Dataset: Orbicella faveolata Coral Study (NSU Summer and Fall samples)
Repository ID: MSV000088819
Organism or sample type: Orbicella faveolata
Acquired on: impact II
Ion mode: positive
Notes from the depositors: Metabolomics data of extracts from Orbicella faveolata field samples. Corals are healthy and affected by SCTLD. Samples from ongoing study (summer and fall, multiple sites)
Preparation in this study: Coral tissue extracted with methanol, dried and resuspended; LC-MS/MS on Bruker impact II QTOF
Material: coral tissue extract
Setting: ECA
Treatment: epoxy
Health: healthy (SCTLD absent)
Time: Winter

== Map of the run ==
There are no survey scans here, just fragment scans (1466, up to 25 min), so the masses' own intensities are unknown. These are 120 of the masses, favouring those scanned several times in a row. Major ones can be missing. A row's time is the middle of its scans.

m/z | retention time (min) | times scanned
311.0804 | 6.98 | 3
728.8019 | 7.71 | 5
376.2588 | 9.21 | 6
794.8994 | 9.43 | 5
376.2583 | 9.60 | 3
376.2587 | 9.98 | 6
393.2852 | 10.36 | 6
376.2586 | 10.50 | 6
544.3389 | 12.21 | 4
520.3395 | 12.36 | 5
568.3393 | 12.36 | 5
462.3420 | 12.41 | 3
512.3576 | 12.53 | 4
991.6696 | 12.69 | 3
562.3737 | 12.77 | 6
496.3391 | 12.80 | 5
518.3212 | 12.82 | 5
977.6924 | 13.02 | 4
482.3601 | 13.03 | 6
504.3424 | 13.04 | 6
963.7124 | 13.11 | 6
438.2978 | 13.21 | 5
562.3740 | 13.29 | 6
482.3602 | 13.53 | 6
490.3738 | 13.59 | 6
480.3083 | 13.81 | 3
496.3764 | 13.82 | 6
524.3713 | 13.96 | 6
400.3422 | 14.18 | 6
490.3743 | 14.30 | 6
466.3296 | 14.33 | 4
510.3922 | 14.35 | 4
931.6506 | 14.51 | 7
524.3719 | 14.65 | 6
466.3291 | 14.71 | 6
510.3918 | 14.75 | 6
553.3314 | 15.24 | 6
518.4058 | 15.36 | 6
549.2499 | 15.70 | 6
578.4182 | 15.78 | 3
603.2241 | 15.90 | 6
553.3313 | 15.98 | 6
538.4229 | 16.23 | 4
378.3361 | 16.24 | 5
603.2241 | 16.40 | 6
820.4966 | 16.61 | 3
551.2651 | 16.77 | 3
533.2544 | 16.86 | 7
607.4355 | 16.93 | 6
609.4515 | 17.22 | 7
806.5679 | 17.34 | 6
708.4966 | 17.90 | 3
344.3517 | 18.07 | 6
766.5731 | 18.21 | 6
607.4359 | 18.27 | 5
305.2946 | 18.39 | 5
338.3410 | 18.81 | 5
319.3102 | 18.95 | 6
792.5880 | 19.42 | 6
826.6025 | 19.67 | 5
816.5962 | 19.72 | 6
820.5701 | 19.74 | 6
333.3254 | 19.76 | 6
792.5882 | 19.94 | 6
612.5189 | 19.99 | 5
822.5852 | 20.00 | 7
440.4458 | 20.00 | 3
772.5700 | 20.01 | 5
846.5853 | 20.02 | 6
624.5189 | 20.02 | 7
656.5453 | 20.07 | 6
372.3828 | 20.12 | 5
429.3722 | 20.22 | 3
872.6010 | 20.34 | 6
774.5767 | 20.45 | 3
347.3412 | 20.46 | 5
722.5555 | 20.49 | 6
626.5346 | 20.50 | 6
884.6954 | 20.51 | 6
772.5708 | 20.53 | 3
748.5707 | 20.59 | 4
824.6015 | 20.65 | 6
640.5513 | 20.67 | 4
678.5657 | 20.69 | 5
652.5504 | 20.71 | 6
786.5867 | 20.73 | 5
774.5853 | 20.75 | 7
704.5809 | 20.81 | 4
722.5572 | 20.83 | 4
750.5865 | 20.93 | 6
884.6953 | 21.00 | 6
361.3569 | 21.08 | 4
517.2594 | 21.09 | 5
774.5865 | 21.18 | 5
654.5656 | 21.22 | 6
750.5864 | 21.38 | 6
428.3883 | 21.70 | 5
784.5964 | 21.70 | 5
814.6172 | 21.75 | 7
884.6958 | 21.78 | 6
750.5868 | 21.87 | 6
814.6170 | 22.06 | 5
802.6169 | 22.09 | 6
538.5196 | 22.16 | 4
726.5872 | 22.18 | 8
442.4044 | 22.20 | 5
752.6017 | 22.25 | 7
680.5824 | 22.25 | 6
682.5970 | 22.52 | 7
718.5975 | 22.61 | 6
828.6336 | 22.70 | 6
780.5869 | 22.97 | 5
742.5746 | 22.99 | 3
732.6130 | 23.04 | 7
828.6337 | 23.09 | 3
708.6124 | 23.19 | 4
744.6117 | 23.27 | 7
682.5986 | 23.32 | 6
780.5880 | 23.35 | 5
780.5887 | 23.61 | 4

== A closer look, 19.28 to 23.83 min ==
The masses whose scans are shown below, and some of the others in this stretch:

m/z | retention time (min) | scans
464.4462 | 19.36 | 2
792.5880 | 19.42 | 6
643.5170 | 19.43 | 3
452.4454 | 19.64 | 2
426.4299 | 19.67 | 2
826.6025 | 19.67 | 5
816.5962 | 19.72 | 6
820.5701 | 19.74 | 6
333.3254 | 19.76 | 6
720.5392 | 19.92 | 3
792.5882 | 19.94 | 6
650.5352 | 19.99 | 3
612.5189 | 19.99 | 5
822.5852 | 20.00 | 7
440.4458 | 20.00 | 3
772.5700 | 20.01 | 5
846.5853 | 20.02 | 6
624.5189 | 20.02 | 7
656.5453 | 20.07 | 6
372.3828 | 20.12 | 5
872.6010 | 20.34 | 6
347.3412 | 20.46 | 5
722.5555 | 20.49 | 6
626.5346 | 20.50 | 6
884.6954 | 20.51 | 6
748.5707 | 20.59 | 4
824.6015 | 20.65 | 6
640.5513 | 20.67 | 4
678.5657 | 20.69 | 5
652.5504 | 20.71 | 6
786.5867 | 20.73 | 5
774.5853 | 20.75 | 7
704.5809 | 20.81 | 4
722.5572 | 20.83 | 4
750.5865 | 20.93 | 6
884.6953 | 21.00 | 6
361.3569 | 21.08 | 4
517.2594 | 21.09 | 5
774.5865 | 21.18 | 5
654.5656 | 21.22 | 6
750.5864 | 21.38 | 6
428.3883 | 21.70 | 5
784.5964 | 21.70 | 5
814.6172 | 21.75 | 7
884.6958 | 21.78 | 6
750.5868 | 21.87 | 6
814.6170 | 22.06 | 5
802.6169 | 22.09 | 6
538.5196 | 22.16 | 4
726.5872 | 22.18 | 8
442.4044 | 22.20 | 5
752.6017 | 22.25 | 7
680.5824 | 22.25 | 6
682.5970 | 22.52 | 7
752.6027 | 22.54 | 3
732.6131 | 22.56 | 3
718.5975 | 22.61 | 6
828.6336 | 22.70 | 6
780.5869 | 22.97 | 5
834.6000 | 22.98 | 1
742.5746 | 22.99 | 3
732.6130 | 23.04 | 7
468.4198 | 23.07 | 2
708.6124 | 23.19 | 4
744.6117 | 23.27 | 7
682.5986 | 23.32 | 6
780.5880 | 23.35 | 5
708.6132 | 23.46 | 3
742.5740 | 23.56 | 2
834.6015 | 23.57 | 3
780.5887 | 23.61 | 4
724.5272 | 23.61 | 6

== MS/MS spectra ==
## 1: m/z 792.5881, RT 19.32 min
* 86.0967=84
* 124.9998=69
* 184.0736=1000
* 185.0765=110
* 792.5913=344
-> ether phosphatidylcholine; PC O-38:6; C46H82NO7P; [M+H]+. Sum composition; the individual chains are not resolved.
Assigned peaks: m/z 792.5913 C46H83NO7P+ precursor; m/z 124.9998 C2H6O4P+; m/z 86.0967 C5H12N+

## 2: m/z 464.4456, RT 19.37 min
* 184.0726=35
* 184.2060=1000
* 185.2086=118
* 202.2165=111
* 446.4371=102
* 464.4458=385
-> Ion formula probably C30H58NO2+. (p = 0.53).
Assigned peaks: m/z 464.4458 C30H58NO2+ precursor; m/z 446.4371 C30H56NO+ (H2O lost); m/z 202.2165 C12H28NO+; m/z 184.2060 C12H26N+

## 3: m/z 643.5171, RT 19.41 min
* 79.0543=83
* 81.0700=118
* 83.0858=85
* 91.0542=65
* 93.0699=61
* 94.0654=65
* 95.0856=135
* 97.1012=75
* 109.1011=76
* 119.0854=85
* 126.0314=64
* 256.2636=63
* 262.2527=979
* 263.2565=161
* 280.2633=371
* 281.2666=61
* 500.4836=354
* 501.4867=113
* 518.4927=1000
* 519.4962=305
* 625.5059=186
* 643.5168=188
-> C36H72N2O5P+; most likely C36H71N2O5P as [M+H]+. No structure assigned. (p = 0.70).
Ranked candidates for C36H71N2O5P [M+H]+: CCCCCCCCCC=CCCC=CC(O)C(COP(=O)(O)CCN)NC(=O)CCCCCCCCCCCCCCC, p=0.56; other, p=0.44
Assigned peaks: m/z 643.5168 C36H72N2O5P+ precursor; m/z 625.5059 C36H70N2O4P+ (H2O lost); m/z 518.4927 C34H64NO2+ (C2H8NO3P lost); m/z 500.4836 C34H62NO+; m/z 280.2633 C18H34NO+; m/z 262.2527 C18H32N+; m/z 256.2636 C16H34NO+; m/z 126.0314 C2H9NO3P+; m/z 119.0854 C9H11+; m/z 109.1011 C8H13+; m/z 97.1012 C7H13+; m/z 95.0856 C7H11+; m/z 94.0654 C6H8N+; m/z 93.0699 C7H9+; m/z 91.0542 C7H7+; m/z 83.0858 C6H11+; m/z 81.0700 C6H9+; m/z 79.0543 C6H7+

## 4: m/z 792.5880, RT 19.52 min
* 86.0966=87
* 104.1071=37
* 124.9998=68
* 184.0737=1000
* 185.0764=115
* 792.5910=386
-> [M+H]+ of PC O-38:6, C46H82NO7P (rule-based lipid annotation).
Assigned peaks: m/z 792.5910 C46H83NO7P+ precursor; m/z 124.9998 C2H6O4P+; m/z 86.0966 C5H12N+

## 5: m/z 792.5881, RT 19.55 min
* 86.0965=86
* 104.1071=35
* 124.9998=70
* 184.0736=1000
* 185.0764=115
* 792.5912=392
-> ether phosphatidylcholine; PC O-38:6; C46H82NO7P; [M+H]+. Sum composition; the individual chains are not resolved.
Assigned peaks: m/z 792.5912 C46H83NO7P+ precursor; m/z 124.9998 C2H6O4P+; m/z 86.0965 C5H12N+

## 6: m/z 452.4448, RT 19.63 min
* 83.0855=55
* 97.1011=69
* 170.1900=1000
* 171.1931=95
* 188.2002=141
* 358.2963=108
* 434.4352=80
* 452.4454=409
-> Ion formula probably C29H58NO2+. (p = 0.73).
Assigned peaks: m/z 452.4454 C29H58NO2+ precursor; m/z 434.4352 C29H56NO+ (H2O lost); m/z 188.2002 C11H26NO+; m/z 170.1900 C11H24N+; m/z 97.1011 C7H13+; m/z 83.0855 C6H11+

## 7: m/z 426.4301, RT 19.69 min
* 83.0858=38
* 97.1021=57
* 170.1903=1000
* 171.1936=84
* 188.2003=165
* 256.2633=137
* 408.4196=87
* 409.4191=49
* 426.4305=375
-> C27H56NO2+; most likely C27H55NO2 as [M+H]+. No structure assigned. (p = 0.72).
Assigned peaks: m/z 426.4305 C27H56NO2+ precursor; m/z 408.4196 C27H54NO+ (H2O lost); m/z 256.2633 C16H34NO+ (C11H22O lost); m/z 188.2003 C11H26NO+; m/z 170.1903 C11H24N+; m/z 97.1021 C7H13+

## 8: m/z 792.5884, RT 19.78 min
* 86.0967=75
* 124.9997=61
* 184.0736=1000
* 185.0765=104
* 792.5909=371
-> Lipid: PC O-38:6 (C46H82NO7P, [M+H]+).
Assigned peaks: m/z 792.5909 C46H83NO7P+ precursor; m/z 124.9997 C2H6O4P+; m/z 86.0967 C5H12N+

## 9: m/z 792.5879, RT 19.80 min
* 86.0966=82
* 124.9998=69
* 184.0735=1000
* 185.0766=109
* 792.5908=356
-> Level 3: PC O-38:6 | C46H82NO7P | [M+H]+. Only the total of carbons and double bonds is known.
Assigned peaks: m/z 792.5908 C46H83NO7P+ precursor; m/z 124.9998 C2H6O4P+; m/z 86.0966 C5H12N+

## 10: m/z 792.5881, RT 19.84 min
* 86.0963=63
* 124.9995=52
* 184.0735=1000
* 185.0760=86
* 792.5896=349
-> [M+H]+ of PC O-38:6, C46H82NO7P (rule-based lipid annotation). Sum composition; the individual chains are not resolved.
Assigned peaks: m/z 792.5896 C46H83NO7P+ precursor; m/z 124.9995 C2H6O4P+; m/z 86.0963 C5H12N+

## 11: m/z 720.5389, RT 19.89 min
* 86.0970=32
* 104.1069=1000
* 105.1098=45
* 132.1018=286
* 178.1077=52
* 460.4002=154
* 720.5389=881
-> C42H74NO8+; most likely C42H73NO8 as [M+H]+. No structure assigned. (p = 0.98). Class: Glycerolipids.
Assigned peaks: m/z 720.5389 C42H74NO8+ precursor; m/z 460.4002 C26H54NO5+; m/z 178.1077 C7H16NO4+; m/z 132.1018 C6H14NO2+; m/z 104.1069 C5H14NO+

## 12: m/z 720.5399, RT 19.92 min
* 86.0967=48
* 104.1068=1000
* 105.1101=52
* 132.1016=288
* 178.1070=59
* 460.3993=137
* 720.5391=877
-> C42H74NO8+; most likely C42H73NO8 as [M+H]+. No structure assigned. (p = 0.98). Class: Glycerolipids.
Assigned peaks: m/z 720.5391 C42H74NO8+ precursor; m/z 460.3993 C26H54NO5+; m/z 178.1070 C7H16NO4+; m/z 132.1016 C6H14NO2+; m/z 104.1068 C5H14NO+; m/z 86.0967 C5H12N+

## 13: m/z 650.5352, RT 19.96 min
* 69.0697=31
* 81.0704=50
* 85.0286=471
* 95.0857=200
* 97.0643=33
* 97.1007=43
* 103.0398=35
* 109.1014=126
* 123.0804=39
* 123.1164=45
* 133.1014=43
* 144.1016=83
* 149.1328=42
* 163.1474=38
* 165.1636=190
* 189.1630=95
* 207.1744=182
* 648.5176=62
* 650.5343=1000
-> Formula only (level 4): ion C39H72NO6+; adduct uncertain.
Assigned peaks: m/z 650.5343 C39H72NO6+ precursor; m/z 207.1744 C14H23O+; m/z 189.1630 C14H21+; m/z 165.1636 C12H21+; m/z 163.1474 C12H19+; m/z 149.1328 C11H17+; m/z 133.1014 C10H13+; m/z 123.1164 C9H15+; m/z 123.0804 C8H11O+; m/z 109.1014 C8H13+; m/z 103.0398 C4H7O3+; m/z 97.1007 C7H13+; m/z 97.0643 C6H9O+; m/z 95.0857 C7H11+; m/z 85.0286 C4H5O2+; m/z 81.0704 C6H9+; m/z 69.0697 C5H9+

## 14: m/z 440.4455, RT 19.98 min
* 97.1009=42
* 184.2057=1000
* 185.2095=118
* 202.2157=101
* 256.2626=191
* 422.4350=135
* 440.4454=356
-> C28H58NO2+; most likely C28H57NO2 as [M+H]+. No structure assigned. (p = 0.95).
Assigned peaks: m/z 440.4454 C28H58NO2+ precursor; m/z 422.4350 C28H56NO+ (H2O lost); m/z 256.2626 C16H34NO+ (C12H24O lost); m/z 202.2157 C12H28NO+; m/z 184.2057 C12H26N+; m/z 97.1009 C7H13+

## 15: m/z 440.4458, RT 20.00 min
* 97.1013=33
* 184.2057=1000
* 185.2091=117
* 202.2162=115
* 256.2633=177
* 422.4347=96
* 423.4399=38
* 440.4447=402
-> C28H58NO2+; most likely C28H57NO2 as [M+H]+. No structure assigned. (p = 0.95).
Assigned peaks: m/z 440.4447 C28H58NO2+ precursor; m/z 422.4347 C28H56NO+ (H2O lost); m/z 256.2633 C16H34NO+ (C12H24O lost); m/z 202.2162 C12H28NO+; m/z 184.2057 C12H26N+

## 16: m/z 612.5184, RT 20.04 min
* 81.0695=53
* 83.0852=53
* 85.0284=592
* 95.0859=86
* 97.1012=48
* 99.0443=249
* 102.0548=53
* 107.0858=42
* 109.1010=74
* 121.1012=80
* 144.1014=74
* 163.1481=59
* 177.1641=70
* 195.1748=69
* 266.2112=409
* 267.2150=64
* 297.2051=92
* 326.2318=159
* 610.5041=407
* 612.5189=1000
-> Ion formula probably C36H70NO6+. (p = 0.56).
Assigned peaks: m/z 612.5189 C36H70NO6+ precursor; m/z 326.2318 C18H32NO4+; m/z 297.2051 C17H29O4+; m/z 266.2112 C16H28NO2+; m/z 195.1748 C13H23O+; m/z 177.1641 C13H21+; m/z 163.1481 C12H19+; m/z 144.1014 C7H14NO2+; m/z 121.1012 C9H13+; m/z 109.1010 C8H13+; m/z 107.0858 C8H11+; m/z 102.0548 C4H8NO2+; m/z 99.0443 C5H7O2+; m/z 97.1012 C7H13+; m/z 95.0859 C7H11+; m/z 85.0284 C4H5O2+; m/z 83.0852 C6H11+; m/z 81.0695 C6H9+

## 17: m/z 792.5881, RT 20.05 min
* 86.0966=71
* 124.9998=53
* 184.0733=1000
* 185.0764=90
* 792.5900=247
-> Lipid: PC O-38:6 (C46H82NO7P, [M+H]+). Only the total of carbons and double bonds is known.
Assigned peaks: m/z 792.5900 C46H83NO7P+ precursor; m/z 124.9998 C2H6O4P+; m/z 86.0966 C5H12N+

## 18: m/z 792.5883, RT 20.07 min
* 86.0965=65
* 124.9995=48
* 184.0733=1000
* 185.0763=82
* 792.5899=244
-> Level 3: PC O-38:6 | C46H82NO7P | [M+H]+.
Assigned peaks: m/z 792.5899 C46H83NO7P+ precursor; m/z 124.9995 C2H6O4P+; m/z 86.0965 C5H12N+

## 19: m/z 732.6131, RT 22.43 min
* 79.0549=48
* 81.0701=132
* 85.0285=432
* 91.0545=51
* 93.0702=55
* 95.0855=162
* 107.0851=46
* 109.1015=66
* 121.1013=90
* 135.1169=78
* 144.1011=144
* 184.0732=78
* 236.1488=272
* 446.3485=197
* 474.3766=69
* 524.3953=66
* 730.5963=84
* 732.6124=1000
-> Precursor ion composition C45H82NO6+; no structure assigned.
Assigned peaks: m/z 732.6124 C45H82NO6+ precursor; m/z 524.3953 C30H54NO6+; m/z 446.3485 C24H48NO6+; m/z 236.1488 C10H22NO5+; m/z 135.1169 C10H15+; m/z 121.1013 C9H13+; m/z 109.1015 C8H13+; m/z 107.0851 C8H11+; m/z 95.0855 C7H11+; m/z 93.0702 C7H9+; m/z 91.0545 C7H7+; m/z 85.0285 C4H5O2+; m/z 81.0701 C6H9+; m/z 79.0549 C6H7+

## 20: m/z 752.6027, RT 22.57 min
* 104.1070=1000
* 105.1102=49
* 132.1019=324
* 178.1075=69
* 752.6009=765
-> Ion formula probably C44H82NO8+.
Assigned peaks: m/z 752.6009 C44H82NO8+ precursor; m/z 178.1075 C7H16NO4+; m/z 132.1019 C6H14NO2+; m/z 104.1070 C5H14NO+

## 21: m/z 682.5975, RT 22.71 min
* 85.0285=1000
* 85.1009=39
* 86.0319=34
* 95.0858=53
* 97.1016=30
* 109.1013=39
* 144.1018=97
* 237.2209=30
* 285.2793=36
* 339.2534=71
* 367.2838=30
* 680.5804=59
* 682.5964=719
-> Level 4: C41H80NO6+.
Assigned peaks: m/z 682.5964 C41H80NO6+ precursor; m/z 339.2534 C20H35O4+; m/z 95.0858 C7H11+; m/z 85.0285 C4H5O2+

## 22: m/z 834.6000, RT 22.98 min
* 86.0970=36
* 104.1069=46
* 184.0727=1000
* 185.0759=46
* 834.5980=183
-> Lipid PC 40:6 (C48H84NO8P, [M+H]+); chains and positions are not fixed. (p = 0.98).
Assigned peaks: m/z 834.5980 C48H85NO8P+ precursor; m/z 104.1069 C5H14NO+

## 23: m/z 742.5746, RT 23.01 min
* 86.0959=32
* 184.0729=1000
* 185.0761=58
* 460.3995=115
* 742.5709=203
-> [M+H]+ of PC O-34:3, C42H80NO7P (rule-based lipid annotation). Sum composition; the individual chains are not resolved.

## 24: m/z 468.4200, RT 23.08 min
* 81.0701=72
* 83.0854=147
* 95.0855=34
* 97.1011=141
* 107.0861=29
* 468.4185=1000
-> C32H54NO+ fits the precursor's mass; [M+H]+ of C32H53NO. Structure not assigned.
Assigned peaks: m/z 468.4185 C32H54NO+ precursor; m/z 107.0861 C8H11+; m/z 97.1011 C7H13+; m/z 95.0855 C7H11+; m/z 83.0854 C6H11+; m/z 81.0701 C6H9+

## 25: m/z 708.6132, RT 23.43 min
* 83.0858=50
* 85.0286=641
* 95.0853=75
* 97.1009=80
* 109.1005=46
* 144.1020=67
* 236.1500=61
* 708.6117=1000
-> The ion is best explained as C43H82NO6+.
Assigned peaks: m/z 708.6117 C43H82NO6+ precursor; m/z 236.1500 C10H22NO5+; m/z 109.1005 C8H13+; m/z 97.1009 C7H13+; m/z 95.0853 C7H11+; m/z 85.0286 C4H5O2+; m/z 83.0858 C6H11+

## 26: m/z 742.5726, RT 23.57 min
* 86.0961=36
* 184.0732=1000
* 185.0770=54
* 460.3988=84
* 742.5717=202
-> ether phosphatidylcholine; PC O-34:3; C42H80NO7P; [M+H]+.

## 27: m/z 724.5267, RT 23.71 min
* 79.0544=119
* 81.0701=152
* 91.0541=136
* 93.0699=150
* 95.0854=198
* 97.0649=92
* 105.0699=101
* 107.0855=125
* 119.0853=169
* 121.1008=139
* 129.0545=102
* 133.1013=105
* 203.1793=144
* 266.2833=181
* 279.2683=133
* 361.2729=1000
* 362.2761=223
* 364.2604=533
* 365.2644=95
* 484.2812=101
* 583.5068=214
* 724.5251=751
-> C41H75NO7P+; most likely C41H74NO7P as [M+H]+. No structure assigned. (p = 1.00). Class: Glycerophospholipids.
Assigned peaks: m/z 724.5251 C41H75NO7P+ precursor; m/z 583.5068 C39H67O3+ (C2H8NO4P lost); m/z 484.2812 C25H43NO6P+; m/z 364.2604 C18H39NO4P+; m/z 361.2729 C23H37O3+; m/z 279.2683 C19H35O+; m/z 266.2833 C18H36N+; m/z 203.1793 C15H23+; m/z 133.1013 C10H13+; m/z 129.0545 C6H9O3+; m/z 121.1008 C9H13+; m/z 119.0853 C9H11+; m/z 107.0855 C8H11+; m/z 105.0699 C8H9+; m/z 97.0649 C6H9O+; m/z 95.0854 C7H11+; m/z 93.0699 C7H9+; m/z 91.0541 C7H7+; m/z 81.0701 C6H9+; m/z 79.0544 C6H7+

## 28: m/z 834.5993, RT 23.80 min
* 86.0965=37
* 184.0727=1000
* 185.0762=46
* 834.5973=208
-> phosphatidylcholine; PC 40:6; C48H84NO8P; [M+H]+.

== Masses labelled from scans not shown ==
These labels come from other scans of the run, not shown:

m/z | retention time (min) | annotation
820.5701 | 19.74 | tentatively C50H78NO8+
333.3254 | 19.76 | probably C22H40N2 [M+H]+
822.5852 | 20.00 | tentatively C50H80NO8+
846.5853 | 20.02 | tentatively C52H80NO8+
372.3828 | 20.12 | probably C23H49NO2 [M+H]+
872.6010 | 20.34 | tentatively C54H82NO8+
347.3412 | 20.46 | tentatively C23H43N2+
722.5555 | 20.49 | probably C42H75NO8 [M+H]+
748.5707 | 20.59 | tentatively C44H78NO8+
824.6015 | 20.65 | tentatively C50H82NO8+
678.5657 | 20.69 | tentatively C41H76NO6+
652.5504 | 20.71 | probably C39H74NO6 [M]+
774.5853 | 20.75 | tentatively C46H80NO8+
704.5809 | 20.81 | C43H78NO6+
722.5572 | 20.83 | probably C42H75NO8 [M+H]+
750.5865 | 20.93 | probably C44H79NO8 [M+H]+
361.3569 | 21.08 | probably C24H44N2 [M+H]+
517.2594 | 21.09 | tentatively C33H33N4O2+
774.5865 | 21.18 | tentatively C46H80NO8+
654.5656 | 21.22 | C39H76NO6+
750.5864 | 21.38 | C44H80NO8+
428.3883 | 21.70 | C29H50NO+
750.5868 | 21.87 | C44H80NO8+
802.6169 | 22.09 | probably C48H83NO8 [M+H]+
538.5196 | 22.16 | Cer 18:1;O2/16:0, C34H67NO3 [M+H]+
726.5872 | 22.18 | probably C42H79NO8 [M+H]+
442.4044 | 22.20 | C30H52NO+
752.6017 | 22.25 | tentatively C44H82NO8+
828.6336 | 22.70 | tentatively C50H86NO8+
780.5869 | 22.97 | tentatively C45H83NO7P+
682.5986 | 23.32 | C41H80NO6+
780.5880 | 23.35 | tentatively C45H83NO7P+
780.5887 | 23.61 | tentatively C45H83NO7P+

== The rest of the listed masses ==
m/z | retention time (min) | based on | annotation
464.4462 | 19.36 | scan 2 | tentatively C30H58NO2+
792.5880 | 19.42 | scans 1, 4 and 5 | PC O-38:6, C46H82NO7P [M+H]+
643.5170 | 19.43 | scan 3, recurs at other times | probably C36H71N2O5P [M+H]+ (perhaps background, or a peak's tail)
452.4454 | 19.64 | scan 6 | tentatively C29H58NO2+
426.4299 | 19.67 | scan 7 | probably C27H55NO2 [M+H]+
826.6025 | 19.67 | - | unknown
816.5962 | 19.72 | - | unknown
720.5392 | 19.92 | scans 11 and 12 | probably C42H73NO8 [M+H]+
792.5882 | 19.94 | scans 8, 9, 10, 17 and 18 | PC O-38:6, C46H82NO7P [M+H]+
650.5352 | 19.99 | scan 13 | C39H72NO6+
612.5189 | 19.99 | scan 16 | tentatively C36H70NO6+
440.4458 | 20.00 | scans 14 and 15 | probably C28H57NO2 [M+H]+
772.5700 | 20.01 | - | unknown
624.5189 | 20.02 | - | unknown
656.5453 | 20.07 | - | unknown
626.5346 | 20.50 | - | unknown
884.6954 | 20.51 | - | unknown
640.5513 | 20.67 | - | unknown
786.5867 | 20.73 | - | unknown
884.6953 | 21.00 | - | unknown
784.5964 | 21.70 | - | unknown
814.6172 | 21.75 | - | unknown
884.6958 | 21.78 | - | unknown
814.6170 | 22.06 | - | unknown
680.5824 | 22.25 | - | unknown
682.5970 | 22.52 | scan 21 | C41H80NO6+
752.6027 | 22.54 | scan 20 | tentatively C44H82NO8+
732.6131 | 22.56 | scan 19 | C45H82NO6+
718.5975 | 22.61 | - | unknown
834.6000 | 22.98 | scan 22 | PC 40:6, C48H84NO8P [M+H]+
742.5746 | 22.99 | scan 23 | PC O-34:3, C42H80NO7P [M+H]+
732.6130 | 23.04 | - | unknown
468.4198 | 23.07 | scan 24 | probably C32H53NO [M+H]+
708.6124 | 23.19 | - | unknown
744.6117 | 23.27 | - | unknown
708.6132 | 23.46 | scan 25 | C43H82NO6+
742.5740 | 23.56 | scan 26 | PC O-34:3, C42H80NO7P [M+H]+
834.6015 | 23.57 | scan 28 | PC 40:6, C48H84NO8P [M+H]+
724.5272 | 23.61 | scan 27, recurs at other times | probably C41H74NO7P [M+H]+ (perhaps background, or a peak's tail)